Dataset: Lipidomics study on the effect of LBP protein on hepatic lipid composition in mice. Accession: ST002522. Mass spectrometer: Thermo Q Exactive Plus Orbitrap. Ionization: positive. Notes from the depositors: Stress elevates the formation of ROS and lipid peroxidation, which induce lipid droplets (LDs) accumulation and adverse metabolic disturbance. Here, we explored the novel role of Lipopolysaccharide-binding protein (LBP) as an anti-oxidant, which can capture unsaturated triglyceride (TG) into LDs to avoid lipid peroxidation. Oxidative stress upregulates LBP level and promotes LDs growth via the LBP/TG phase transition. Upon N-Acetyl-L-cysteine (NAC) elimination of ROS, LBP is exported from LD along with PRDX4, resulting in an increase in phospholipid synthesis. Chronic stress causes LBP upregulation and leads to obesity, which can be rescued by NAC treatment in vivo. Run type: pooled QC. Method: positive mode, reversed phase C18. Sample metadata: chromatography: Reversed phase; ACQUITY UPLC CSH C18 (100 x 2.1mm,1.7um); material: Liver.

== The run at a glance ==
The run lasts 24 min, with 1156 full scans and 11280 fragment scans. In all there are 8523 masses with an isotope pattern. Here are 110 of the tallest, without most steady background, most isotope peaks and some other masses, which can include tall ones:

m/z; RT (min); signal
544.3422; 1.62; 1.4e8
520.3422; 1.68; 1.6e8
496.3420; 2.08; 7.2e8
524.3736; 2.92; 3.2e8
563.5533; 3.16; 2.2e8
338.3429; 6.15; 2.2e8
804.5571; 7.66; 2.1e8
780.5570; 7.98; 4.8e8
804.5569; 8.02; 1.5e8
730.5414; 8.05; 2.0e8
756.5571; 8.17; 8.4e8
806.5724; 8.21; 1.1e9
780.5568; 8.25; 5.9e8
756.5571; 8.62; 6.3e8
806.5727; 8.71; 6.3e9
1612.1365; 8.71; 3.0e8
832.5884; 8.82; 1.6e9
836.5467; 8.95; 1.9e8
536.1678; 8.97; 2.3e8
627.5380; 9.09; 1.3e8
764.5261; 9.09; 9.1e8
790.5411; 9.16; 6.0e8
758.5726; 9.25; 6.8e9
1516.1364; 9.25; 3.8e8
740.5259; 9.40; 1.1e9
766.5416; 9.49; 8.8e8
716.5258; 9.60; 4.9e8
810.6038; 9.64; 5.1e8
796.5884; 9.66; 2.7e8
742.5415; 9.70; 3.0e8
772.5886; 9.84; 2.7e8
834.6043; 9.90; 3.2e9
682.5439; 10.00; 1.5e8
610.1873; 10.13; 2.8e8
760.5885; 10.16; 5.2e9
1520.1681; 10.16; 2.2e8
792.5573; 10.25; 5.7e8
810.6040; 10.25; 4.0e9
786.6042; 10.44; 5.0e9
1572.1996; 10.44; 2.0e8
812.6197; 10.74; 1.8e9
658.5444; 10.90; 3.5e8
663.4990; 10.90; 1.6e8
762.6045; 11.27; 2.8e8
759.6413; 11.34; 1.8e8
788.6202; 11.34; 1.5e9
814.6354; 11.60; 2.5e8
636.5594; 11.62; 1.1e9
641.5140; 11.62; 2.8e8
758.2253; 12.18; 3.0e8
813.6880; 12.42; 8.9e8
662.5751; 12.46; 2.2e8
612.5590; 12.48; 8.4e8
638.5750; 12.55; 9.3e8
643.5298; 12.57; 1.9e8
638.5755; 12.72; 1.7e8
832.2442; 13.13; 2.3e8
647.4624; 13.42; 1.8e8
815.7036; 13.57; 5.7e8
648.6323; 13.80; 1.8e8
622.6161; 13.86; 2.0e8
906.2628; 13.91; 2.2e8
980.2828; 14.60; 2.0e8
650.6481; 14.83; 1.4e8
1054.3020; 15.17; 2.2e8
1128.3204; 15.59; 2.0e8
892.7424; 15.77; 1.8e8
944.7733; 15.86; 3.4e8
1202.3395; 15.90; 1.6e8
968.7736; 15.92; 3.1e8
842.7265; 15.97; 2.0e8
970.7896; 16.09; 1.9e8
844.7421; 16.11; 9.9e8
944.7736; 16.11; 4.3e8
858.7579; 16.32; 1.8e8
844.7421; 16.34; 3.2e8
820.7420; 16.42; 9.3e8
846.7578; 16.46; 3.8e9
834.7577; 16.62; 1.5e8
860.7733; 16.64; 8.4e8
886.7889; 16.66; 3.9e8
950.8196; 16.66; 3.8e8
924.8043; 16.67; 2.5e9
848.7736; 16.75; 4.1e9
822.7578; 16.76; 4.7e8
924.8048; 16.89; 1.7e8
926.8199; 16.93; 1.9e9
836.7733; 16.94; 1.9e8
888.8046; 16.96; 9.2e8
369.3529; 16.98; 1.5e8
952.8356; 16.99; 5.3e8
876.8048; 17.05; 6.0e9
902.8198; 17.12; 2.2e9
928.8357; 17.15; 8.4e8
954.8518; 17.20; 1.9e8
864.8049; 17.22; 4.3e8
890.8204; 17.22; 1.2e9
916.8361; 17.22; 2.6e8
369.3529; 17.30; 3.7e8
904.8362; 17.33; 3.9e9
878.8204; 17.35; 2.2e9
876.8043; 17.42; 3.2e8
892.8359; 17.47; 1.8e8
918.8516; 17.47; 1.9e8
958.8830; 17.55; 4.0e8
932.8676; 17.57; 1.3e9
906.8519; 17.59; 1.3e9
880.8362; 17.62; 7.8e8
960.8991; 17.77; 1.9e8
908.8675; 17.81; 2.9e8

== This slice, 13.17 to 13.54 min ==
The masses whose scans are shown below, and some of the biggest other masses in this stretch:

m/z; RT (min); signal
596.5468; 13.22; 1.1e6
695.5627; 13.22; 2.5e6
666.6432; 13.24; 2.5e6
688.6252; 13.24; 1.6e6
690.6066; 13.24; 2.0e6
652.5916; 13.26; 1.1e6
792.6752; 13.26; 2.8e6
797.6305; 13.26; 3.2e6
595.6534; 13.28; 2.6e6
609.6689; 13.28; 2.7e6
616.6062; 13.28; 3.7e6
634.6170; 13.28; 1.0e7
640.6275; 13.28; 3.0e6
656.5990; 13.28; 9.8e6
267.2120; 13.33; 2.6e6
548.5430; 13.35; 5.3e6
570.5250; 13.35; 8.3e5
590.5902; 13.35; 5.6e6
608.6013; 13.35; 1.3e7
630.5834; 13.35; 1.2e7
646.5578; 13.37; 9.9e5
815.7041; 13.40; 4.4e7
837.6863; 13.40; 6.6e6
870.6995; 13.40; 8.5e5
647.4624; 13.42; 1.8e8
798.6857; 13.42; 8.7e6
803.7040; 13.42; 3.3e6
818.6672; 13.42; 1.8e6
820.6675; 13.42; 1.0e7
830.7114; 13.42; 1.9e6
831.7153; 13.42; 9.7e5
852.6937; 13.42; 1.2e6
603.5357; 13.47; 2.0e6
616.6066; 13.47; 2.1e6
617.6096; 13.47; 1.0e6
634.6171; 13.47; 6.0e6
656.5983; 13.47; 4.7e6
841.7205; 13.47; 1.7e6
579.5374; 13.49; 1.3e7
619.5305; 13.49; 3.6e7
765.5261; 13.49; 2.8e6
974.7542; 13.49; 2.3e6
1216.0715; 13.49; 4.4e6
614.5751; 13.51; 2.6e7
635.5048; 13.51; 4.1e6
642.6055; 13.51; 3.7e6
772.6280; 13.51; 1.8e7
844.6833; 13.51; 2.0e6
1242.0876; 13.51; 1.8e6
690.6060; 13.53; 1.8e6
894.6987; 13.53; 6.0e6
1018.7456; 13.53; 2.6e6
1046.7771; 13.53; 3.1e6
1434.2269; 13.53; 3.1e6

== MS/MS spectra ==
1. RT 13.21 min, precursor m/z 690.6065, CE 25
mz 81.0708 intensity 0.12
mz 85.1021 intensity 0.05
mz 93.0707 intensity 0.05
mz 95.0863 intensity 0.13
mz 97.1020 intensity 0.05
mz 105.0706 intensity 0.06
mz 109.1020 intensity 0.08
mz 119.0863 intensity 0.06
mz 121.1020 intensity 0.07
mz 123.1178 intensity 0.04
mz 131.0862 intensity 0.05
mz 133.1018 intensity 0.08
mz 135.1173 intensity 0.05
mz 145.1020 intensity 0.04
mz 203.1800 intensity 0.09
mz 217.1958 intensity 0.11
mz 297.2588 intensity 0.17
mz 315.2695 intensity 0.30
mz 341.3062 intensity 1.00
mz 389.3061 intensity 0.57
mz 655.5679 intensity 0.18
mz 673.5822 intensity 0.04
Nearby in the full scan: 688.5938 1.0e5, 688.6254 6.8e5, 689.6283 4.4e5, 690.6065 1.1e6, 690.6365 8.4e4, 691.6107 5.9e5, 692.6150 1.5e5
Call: diacylglycerol; DG 18:0_22:4; C43H76O5; [M+NH4]+. Chain lengths come from the fragments; sn-positions and double-bond positions are open.
Fragment ions: 81.0708 C6H9+; 85.1021 C6H13+; 93.0707 C7H9+; 95.0863 C7H11+; 97.1020 C7H13+; 105.0706 C8H9+; 109.1020 C8H13+; 119.0863 C9H11+; 123.1178 C9H15+; 131.0862 C10H11+; 133.1018 C10H13+; 135.1173 C10H15+; 145.1020 C11H13+; 673.5822 C43H77O5+ loss of NH3

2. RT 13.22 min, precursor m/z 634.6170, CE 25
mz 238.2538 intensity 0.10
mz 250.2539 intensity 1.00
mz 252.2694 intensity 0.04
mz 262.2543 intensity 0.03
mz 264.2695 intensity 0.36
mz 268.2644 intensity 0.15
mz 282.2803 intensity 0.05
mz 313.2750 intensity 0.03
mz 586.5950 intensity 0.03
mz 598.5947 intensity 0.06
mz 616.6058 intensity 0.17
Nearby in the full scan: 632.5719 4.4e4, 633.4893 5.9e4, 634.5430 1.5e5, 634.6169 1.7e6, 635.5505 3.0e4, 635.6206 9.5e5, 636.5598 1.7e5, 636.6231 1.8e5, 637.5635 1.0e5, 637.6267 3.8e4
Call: Cer 41:2;O2, C41H79NO3, [M+H]+; ceramide by its class-specific fragments.
Fragment ions: 598.5947 C41H76NO+ loss of 2 H2O; 616.6058 C41H78NO2+ loss of H2O

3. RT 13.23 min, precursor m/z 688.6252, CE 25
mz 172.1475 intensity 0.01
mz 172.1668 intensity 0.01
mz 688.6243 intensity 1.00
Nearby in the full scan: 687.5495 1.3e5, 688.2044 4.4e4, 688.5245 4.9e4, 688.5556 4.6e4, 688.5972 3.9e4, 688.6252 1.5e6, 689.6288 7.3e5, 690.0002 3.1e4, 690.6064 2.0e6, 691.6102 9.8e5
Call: A weak lead: Cer 42:1;O3, C42H83NO4, [M+Na]+. Another ion of the same compound would help confirm this.

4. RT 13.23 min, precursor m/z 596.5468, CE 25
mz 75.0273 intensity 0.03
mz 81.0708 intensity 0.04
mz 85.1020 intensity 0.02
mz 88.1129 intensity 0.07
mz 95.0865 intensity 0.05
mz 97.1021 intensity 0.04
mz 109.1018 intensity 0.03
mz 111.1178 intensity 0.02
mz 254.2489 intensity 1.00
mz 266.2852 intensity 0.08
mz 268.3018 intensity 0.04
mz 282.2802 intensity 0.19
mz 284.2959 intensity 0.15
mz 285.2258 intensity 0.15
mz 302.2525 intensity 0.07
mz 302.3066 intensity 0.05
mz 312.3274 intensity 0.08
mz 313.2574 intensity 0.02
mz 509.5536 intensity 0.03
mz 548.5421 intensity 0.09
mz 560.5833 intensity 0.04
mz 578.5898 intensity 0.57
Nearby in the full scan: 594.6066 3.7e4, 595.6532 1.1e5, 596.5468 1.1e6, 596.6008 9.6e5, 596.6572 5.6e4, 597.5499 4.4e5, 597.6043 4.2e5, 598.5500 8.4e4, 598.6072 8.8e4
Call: Low-mass fragments fit 95.0865 C7H11+, 88.1129 C5H14N+.

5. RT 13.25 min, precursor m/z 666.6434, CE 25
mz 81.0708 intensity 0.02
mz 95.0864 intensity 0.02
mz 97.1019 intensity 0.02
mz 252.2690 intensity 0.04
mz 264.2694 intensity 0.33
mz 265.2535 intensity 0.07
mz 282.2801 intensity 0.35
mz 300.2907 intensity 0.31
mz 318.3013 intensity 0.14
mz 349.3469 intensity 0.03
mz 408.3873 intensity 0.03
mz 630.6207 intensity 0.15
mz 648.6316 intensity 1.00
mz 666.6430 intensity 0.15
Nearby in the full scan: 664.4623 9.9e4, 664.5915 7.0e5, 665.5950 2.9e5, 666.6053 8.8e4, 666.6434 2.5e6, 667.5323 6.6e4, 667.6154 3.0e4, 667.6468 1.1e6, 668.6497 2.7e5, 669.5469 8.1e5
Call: Elutes with scan 3, and together they fit one molecule, C42H83NO4, as [M+Na]+ there and [M+H]+ here. Lipid Cer 42:1;O3 (C42H83NO4, [M+H]+), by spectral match. Only the total of carbons and double bonds is known. Class: ceramide.
Fragment ions: 95.0864 C7H11+; 97.1019 C7H13+; 408.3873 C26H50NO2+; 648.6316 C42H82NO3+ loss of H2O; 666.6430 C42H84NO4+ precursor

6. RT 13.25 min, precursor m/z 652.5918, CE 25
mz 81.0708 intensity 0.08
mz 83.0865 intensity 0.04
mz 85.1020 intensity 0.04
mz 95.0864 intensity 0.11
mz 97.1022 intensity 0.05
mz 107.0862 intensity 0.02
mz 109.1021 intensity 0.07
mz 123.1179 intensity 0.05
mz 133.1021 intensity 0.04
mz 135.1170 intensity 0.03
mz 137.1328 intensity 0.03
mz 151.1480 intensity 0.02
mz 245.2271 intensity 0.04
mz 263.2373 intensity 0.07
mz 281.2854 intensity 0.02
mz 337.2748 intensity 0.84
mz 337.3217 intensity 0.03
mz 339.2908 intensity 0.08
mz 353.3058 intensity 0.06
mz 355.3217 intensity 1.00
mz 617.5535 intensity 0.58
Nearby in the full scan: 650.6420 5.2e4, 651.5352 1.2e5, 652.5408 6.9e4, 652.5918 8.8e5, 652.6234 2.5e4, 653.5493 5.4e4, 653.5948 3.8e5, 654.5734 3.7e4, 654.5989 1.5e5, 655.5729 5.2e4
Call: Level 3: DG 18:2_19:0 | C40H74O5 | [M+NH4]+. Chain lengths come from the fragments; sn-positions and double-bond positions are open.
Fragment ions: 81.0708 C6H9+; 83.0865 C6H11+; 95.0864 C7H11+; 97.1022 C7H13+; 109.1021 C8H13+; 123.1179 C9H15+; 339.2908 C21H39O3+; 617.5535 C40H73O4+ loss of H2O + NH3

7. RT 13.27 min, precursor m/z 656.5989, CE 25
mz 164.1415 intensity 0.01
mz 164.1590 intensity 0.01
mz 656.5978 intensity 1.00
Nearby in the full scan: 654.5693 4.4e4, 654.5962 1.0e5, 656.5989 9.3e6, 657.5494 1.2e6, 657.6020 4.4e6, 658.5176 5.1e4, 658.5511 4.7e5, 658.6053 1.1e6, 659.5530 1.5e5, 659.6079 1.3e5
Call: Elutes with scan 2, and the two masses fit one molecule, C41H79NO3, as [M+H]+ there and [M+Na]+ here. Lipid Cer 41:2;O2 (C41H79NO3, [M+Na]+); chains and positions are not fixed. Another ion of the same compound would help confirm this.
Fragment ions: 164.1415 C9H19NNa+; 656.5978 C41H79NNaO3+ precursor

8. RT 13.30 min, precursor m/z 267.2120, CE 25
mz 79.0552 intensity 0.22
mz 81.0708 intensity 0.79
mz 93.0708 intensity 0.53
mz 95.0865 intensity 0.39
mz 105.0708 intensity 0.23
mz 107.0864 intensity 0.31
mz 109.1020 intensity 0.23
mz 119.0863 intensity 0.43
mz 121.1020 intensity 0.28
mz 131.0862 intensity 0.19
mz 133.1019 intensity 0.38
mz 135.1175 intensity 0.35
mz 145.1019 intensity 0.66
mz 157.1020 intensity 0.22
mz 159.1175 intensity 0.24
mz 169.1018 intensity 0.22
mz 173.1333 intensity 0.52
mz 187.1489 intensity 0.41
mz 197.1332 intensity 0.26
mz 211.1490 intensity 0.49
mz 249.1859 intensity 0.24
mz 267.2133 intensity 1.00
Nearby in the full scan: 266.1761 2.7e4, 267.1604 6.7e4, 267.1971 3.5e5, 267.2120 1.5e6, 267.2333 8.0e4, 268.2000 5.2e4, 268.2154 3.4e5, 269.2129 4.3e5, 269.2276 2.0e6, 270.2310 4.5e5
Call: The ion is C20H27+.
Fragment ions: 79.0552 C6H7+; 81.0708 C6H9+; 93.0708 C7H9+; 95.0865 C7H11+; 105.0708 C8H9+; 107.0864 C8H11+; 109.1020 C8H13+; 119.0863 C9H11+; 131.0862 C10H11+; 133.1019 C10H13+; 135.1175 C10H15+; 145.1019 C11H13+; 157.1020 C12H13+; 159.1175 C12H15+; 169.1018 C13H13+ loss of C7H14; 173.1333 C13H17+ loss of C7H10; 187.1489 C14H19+ loss of C6H8; 197.1332 C15H17+ loss of C5H10; 211.1490 C16H19+ loss of C4H8; 267.2133 C20H27+ precursor

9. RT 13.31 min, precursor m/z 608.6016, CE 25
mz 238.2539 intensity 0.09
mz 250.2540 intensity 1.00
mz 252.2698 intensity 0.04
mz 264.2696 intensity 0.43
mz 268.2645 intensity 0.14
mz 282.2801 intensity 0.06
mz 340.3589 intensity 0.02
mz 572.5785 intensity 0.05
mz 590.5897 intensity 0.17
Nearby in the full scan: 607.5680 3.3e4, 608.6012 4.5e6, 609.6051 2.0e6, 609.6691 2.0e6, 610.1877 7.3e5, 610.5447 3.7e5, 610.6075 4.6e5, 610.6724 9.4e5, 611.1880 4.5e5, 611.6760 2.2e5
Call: Lipid: Cer 39:1;O2 (C39H77NO3, [M+H]+).
Fragment ions: 238.2539 C16H32N+; 250.2540 C17H32N+; 252.2698 C17H34N+; 590.5897 C39H76NO2+ loss of H2O

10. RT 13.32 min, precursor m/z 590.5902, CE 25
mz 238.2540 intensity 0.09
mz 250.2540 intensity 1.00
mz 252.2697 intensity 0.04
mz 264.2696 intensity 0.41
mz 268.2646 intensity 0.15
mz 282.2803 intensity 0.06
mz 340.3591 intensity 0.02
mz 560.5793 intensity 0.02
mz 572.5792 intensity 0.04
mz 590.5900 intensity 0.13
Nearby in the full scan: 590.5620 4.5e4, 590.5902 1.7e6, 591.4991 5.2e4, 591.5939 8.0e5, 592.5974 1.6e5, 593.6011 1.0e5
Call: Appears at about the same time as scan 9, and together they fit one molecule, C39H77NO3, as [M+H]+ there and [M+H-H2O]+ here. So this ion is probably C39H76NO2+.
Fragment ions: 238.2540 C16H32N+; 250.2540 C17H32N+; 252.2697 C17H34N+; 282.2803 C18H36NO+; 572.5792 C39H74NO+ loss of H2O; 590.5900 C39H76NO2+ precursor

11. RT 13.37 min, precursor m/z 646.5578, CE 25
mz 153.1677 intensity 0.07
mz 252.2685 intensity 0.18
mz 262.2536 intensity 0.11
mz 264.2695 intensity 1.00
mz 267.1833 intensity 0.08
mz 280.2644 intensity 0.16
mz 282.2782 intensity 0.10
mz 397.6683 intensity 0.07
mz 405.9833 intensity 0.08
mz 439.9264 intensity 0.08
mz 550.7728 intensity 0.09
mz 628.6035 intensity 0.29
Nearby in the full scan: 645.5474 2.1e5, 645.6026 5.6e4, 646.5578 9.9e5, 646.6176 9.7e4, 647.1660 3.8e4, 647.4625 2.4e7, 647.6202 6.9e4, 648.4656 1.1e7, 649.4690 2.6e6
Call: Best ion formula, uncertain: C39H77KNO3+. Another ion of the same compound would help confirm this.

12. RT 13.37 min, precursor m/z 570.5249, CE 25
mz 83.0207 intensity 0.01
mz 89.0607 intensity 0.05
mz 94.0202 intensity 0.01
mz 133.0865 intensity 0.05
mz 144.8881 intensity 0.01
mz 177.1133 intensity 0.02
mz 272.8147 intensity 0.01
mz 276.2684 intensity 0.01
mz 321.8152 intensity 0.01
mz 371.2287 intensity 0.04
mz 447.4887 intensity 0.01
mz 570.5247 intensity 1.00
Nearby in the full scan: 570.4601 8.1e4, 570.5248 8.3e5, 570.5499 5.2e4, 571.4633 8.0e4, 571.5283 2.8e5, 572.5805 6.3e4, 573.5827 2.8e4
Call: The ion is C36H69NNaO2+. Another ion of the same compound would help confirm this.
Fragment ions: 276.2684 C17H35NNa+; 570.5247 C36H69NNaO2+ precursor

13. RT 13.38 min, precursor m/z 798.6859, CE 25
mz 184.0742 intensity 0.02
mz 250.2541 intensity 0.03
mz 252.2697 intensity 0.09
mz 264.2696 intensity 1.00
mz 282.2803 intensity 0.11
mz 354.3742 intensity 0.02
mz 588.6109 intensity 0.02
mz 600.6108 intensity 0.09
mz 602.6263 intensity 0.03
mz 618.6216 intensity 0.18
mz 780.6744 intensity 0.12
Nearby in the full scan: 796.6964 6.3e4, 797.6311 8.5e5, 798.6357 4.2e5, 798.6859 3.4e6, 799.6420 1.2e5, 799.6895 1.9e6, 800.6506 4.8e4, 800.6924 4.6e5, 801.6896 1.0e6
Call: hexosylceramide; HexCer 18:1;O2/23:0; C47H91NO8; [M+H]+. Double-bond positions are not determined.
Fragment ions: 252.2697 C17H34N+; 600.6108 C41H78NO+; 618.6216 C41H80NO2+; 780.6744 C47H90NO7+ loss of H2O

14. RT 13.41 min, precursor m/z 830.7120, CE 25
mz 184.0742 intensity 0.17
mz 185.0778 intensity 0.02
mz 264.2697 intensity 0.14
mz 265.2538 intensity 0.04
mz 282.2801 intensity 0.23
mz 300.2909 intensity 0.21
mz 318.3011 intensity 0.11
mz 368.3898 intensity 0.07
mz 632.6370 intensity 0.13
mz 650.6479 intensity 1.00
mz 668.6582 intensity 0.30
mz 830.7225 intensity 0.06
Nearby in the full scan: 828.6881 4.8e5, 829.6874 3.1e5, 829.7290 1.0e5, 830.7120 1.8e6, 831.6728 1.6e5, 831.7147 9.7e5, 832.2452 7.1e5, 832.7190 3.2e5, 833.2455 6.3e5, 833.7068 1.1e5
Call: Likely formula C48H95NO9 ([M+H]+, ion C48H96NO9+). Likely class: Fatty Acyls.
Fragment ions: 264.2697 C18H34N+; 265.2538 C18H33O+; 632.6370 C42H82NO2+; 650.6479 C42H84NO3+; 668.6582 C42H86NO4+; 830.7225 C48H96NO9+ precursor

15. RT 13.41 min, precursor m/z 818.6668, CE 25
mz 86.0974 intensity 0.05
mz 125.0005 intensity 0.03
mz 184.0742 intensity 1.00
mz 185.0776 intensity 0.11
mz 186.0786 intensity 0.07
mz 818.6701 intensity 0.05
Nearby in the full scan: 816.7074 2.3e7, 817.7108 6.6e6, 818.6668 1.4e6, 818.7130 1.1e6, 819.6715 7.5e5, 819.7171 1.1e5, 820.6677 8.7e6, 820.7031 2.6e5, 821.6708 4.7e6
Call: phosphatidylcholine; PC 38:0; C46H92NO8P; [M+H]+. Sum composition; the individual chains are not resolved.
Fragment ions: 86.0974 C5H12N+; 184.0742 C5H15NO4P+; 818.6701 C46H93NO8P+ precursor

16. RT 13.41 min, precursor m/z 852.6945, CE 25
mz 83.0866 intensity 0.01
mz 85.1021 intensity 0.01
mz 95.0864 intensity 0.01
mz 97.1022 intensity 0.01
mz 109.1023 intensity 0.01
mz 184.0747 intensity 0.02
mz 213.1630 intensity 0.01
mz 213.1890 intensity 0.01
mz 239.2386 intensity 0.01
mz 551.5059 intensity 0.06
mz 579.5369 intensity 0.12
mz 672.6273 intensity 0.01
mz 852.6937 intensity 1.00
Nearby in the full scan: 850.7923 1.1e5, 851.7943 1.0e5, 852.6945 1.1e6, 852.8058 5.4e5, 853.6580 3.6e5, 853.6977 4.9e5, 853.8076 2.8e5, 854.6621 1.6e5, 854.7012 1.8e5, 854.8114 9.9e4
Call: Comes out with scan 14, and together they fit one molecule, C48H95NO9, as [M+H]+ there and [M+Na]+ here. Lipid HexCer 42:0;O3 (C48H95NO9, [M+Na]+); chains and positions are not fixed. Another ion of the same compound would help confirm this.
Fragment ions: 83.0866 C6H11+; 85.1021 C6H13+; 95.0864 C7H11+; 97.1022 C7H13+; 109.1023 C8H13+; 239.2386 C16H31O+; 579.5369 C35H72NaO4+; 852.6937 C48H95NNaO9+ precursor

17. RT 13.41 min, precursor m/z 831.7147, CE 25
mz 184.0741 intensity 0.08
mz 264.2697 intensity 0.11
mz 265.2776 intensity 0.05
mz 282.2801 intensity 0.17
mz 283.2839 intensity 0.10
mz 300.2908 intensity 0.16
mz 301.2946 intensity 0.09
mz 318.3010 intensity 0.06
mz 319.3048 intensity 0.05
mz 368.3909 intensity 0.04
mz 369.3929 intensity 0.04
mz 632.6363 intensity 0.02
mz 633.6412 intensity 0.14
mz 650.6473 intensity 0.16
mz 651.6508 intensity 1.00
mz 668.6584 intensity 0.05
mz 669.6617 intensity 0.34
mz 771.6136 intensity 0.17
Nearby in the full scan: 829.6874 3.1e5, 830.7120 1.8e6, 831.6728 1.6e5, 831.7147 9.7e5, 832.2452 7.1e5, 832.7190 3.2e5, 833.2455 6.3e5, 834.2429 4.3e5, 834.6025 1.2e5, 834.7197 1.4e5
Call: Lipid HexCer 42:0;O3 (C48H95NO9, [M+H]+); chains and positions are not fixed. What was isolated is the M+1 isotope of that ion.

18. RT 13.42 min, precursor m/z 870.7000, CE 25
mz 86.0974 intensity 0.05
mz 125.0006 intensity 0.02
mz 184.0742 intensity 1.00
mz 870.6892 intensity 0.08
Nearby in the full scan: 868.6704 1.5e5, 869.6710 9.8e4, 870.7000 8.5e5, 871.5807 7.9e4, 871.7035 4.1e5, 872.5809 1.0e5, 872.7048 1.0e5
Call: Likely formula C50H96NO8P ([M+H]+, ion C50H97NO8P+). Likely class: Glycerophospholipids.
Fragment ions: 86.0974 C5H12N+; 184.0742 C5H15NO4P+

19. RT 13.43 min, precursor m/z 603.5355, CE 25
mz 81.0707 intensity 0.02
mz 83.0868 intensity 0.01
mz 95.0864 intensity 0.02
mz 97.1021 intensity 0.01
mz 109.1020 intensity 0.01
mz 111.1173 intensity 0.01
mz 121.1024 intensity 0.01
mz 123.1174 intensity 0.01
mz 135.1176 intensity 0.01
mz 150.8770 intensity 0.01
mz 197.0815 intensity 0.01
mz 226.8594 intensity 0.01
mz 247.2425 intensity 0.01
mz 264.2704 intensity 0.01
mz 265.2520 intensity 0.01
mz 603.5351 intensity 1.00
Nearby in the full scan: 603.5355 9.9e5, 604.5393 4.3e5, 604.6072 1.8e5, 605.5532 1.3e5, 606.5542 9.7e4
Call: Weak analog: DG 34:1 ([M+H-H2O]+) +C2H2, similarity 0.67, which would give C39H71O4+. Tentative formulas, best first: C37H72NaO4+, score 0.23. Low-mass fragments fit 135.1176 C10H15+, 123.1174 C9H15+, 111.1173 C8H15+, 109.1020 C8H13+, 97.1021 C7H13+, 95.0864 C7H11+, 83.0868 C6H11+, 81.0707 C6H9+.

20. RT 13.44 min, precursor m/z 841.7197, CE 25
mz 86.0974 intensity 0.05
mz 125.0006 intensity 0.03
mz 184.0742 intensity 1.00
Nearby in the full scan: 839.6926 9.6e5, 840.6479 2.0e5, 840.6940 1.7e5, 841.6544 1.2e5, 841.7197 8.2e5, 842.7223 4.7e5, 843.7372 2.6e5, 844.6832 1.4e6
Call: SM 44:2;O2, C49H97N2O6P, [M+H]+; sphingomyelin by its class-specific fragments.
Fragment ions: 86.0974 C5H12N+; 184.0742 C5H15NO4P+

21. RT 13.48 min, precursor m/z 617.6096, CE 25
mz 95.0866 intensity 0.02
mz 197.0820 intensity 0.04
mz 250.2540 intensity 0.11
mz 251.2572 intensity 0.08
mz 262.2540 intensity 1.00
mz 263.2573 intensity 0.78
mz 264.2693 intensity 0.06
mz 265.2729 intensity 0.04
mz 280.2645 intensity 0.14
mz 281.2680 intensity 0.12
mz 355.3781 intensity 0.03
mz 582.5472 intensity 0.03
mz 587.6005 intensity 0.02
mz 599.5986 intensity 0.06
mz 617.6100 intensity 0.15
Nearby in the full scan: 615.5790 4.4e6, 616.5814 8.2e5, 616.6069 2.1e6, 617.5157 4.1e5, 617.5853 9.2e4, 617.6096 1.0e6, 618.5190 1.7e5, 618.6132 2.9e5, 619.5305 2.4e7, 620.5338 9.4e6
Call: The ion is C41H78NO2+. What was isolated is the M+1 isotope of that ion.

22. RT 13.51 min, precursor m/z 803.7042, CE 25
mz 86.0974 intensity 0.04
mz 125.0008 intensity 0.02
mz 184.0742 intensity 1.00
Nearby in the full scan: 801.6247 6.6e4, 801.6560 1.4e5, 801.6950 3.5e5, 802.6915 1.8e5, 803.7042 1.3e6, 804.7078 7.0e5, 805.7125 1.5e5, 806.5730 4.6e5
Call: Likely formula C46H95N2O6P ([M+H]+, ion C46H96N2O6P+). Likely class: Sphingolipids.
Fragment ions: 86.0974 C5H12N+; 184.0742 C5H15NO4P+

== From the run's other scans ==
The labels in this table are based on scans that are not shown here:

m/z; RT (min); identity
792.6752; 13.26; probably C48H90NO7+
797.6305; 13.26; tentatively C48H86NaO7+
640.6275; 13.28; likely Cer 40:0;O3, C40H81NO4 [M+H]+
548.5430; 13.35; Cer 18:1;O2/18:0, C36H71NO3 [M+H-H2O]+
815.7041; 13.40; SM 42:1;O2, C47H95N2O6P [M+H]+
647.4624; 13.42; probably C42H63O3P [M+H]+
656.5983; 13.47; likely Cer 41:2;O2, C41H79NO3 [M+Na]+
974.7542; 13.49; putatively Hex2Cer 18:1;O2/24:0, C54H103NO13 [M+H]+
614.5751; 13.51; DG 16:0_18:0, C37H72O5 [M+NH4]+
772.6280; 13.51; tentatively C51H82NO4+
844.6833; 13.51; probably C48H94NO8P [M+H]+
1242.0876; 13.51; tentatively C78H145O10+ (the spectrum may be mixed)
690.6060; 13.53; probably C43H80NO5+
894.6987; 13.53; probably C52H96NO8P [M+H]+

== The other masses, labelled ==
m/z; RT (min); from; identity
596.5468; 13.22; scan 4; unknown
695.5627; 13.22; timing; probably [M+Na]+ of the molecule that gives 690.6066 (DG 18:0_22:4)
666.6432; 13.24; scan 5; putatively Cer 42:1;O3, C42H83NO4 [M+H]+
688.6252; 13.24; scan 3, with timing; probably [M+Na]+ of the molecule that gives 666.6432 (putatively Cer 42:1;O3)
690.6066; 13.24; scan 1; DG 18:0_22:4, C43H76O5 [M+NH4]+
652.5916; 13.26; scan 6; DG 18:2_19:0, C40H74O5 [M+NH4]+
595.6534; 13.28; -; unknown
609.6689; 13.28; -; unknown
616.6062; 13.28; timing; probably [M+H-H2O]+ of the molecule that gives 634.6170 (Cer 41:2;O2)
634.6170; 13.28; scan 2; Cer 41:2;O2, C41H79NO3 [M+H]+
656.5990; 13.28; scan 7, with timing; probably [M+Na]+ of the molecule that gives 634.6170 (Cer 41:2;O2)
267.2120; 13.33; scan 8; C20H27+
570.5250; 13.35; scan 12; probably C36H69NNaO2+
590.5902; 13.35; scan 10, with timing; probably [M+H-H2O]+ of the molecule that gives 608.6013 (Cer 39:1;O2)
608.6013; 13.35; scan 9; Cer 39:1;O2, C39H77NO3 [M+H]+
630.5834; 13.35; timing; probably [M+Na]+ of the molecule that gives 608.6013 (Cer 39:1;O2)
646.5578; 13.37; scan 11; tentatively C39H77KNO3+
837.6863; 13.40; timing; probably [M+Na]+ of the molecule that gives 815.7041 (SM 42:1;O2)
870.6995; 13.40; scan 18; probably C50H96NO8P [M+H]+
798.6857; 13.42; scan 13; HexCer 18:1;O2/23:0, C47H91NO8 [M+H]+
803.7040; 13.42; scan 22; probably C46H95N2O6P [M+H]+
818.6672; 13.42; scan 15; PC 38:0, C46H92NO8P [M+H]+
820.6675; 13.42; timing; probably [M+Na]+ of the molecule that gives 798.6857 (HexCer 18:1;O2/23:0)
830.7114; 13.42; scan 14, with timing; probably [M+H]+ of the molecule that gives 852.6937 (likely HexCer 42:0;O3)
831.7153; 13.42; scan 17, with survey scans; probably an isotope peak of 830.7114
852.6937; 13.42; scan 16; likely HexCer 42:0;O3, C48H95NO9 [M+Na]+
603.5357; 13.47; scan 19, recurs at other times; unknown (perhaps background, or a peak's tail)
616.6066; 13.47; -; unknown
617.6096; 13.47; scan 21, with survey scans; probably an isotope peak of 616.6066
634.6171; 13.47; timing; probably [M+H]+ of the molecule that gives 656.5983 (likely Cer 41:2;O2)
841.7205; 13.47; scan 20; SM 44:2;O2, C49H97N2O6P [M+H]+
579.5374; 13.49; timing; probably [M+H-H2O]+ of the molecule that gives 614.5751 (DG 16:0_18:0)
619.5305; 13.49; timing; probably [M+Na]+ of the molecule that gives 614.5751 (DG 16:0_18:0)
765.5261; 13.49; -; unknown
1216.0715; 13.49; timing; probably [2M+Na]+ of the molecule that gives 614.5751 (DG 16:0_18:0)
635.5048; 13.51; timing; probably [M+K]+ of the molecule that gives 614.5751 (DG 16:0_18:0)
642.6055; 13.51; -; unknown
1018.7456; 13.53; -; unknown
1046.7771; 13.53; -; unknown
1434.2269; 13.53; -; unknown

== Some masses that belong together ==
- At 13.24 min, 2 masses probably come from one molecule, putatively Cer 42:1;O3 (C42H83NO4): 666.6432 [M+H]+ and 688.6252 [M+Na]+.
- At 13.24 min, 2 masses probably come from one molecule, DG 18:0_22:4 (C43H76O5): 690.6066 [M+NH4]+ and 695.5627 [M+Na]+.
- At 13.28 min, 3 masses probably come from one molecule, Cer 41:2;O2 (C41H79NO3): 634.6170 [M+H]+, 656.5990 [M+Na]+ and 616.6062 [M+H-H2O]+.
- At 13.35 min, 3 masses probably come from one molecule, Cer 39:1;O2 (C39H77NO3): 608.6013 [M+H]+, 630.5834 [M+Na]+ and 590.5902 [M+H-H2O]+.
- At 13.40 min, 2 masses probably come from one molecule, SM 42:1;O2 (C47H95N2O6P): 815.7041 [M+H]+ and 837.6863 [M+Na]+.
- At 13.42 min, 2 masses probably come from one molecule, HexCer 18:1;O2/23:0 (C47H91NO8): 798.6857 [M+H]+ and 820.6675 [M+Na]+.
- At 13.42 min, 2 masses probably come from one molecule, likely HexCer 42:0;O3 (C48H95NO9): 852.6937 [M+Na]+ and 830.7114 [M+H]+.
- At 13.47 min, 2 masses probably come from one molecule, likely Cer 41:2;O2 (C41H79NO3): 656.5983 [M+Na]+ and 634.6171 [M+H]+.
- At 13.51 min, 5 masses probably come from one molecule, DG 16:0_18:0 (C37H72O5): 614.5751 [M+NH4]+, 619.5305 [M+Na]+, 635.5048 [M+K]+, 579.5374 [M+H-H2O]+ and 1216.0715 [2M+Na]+.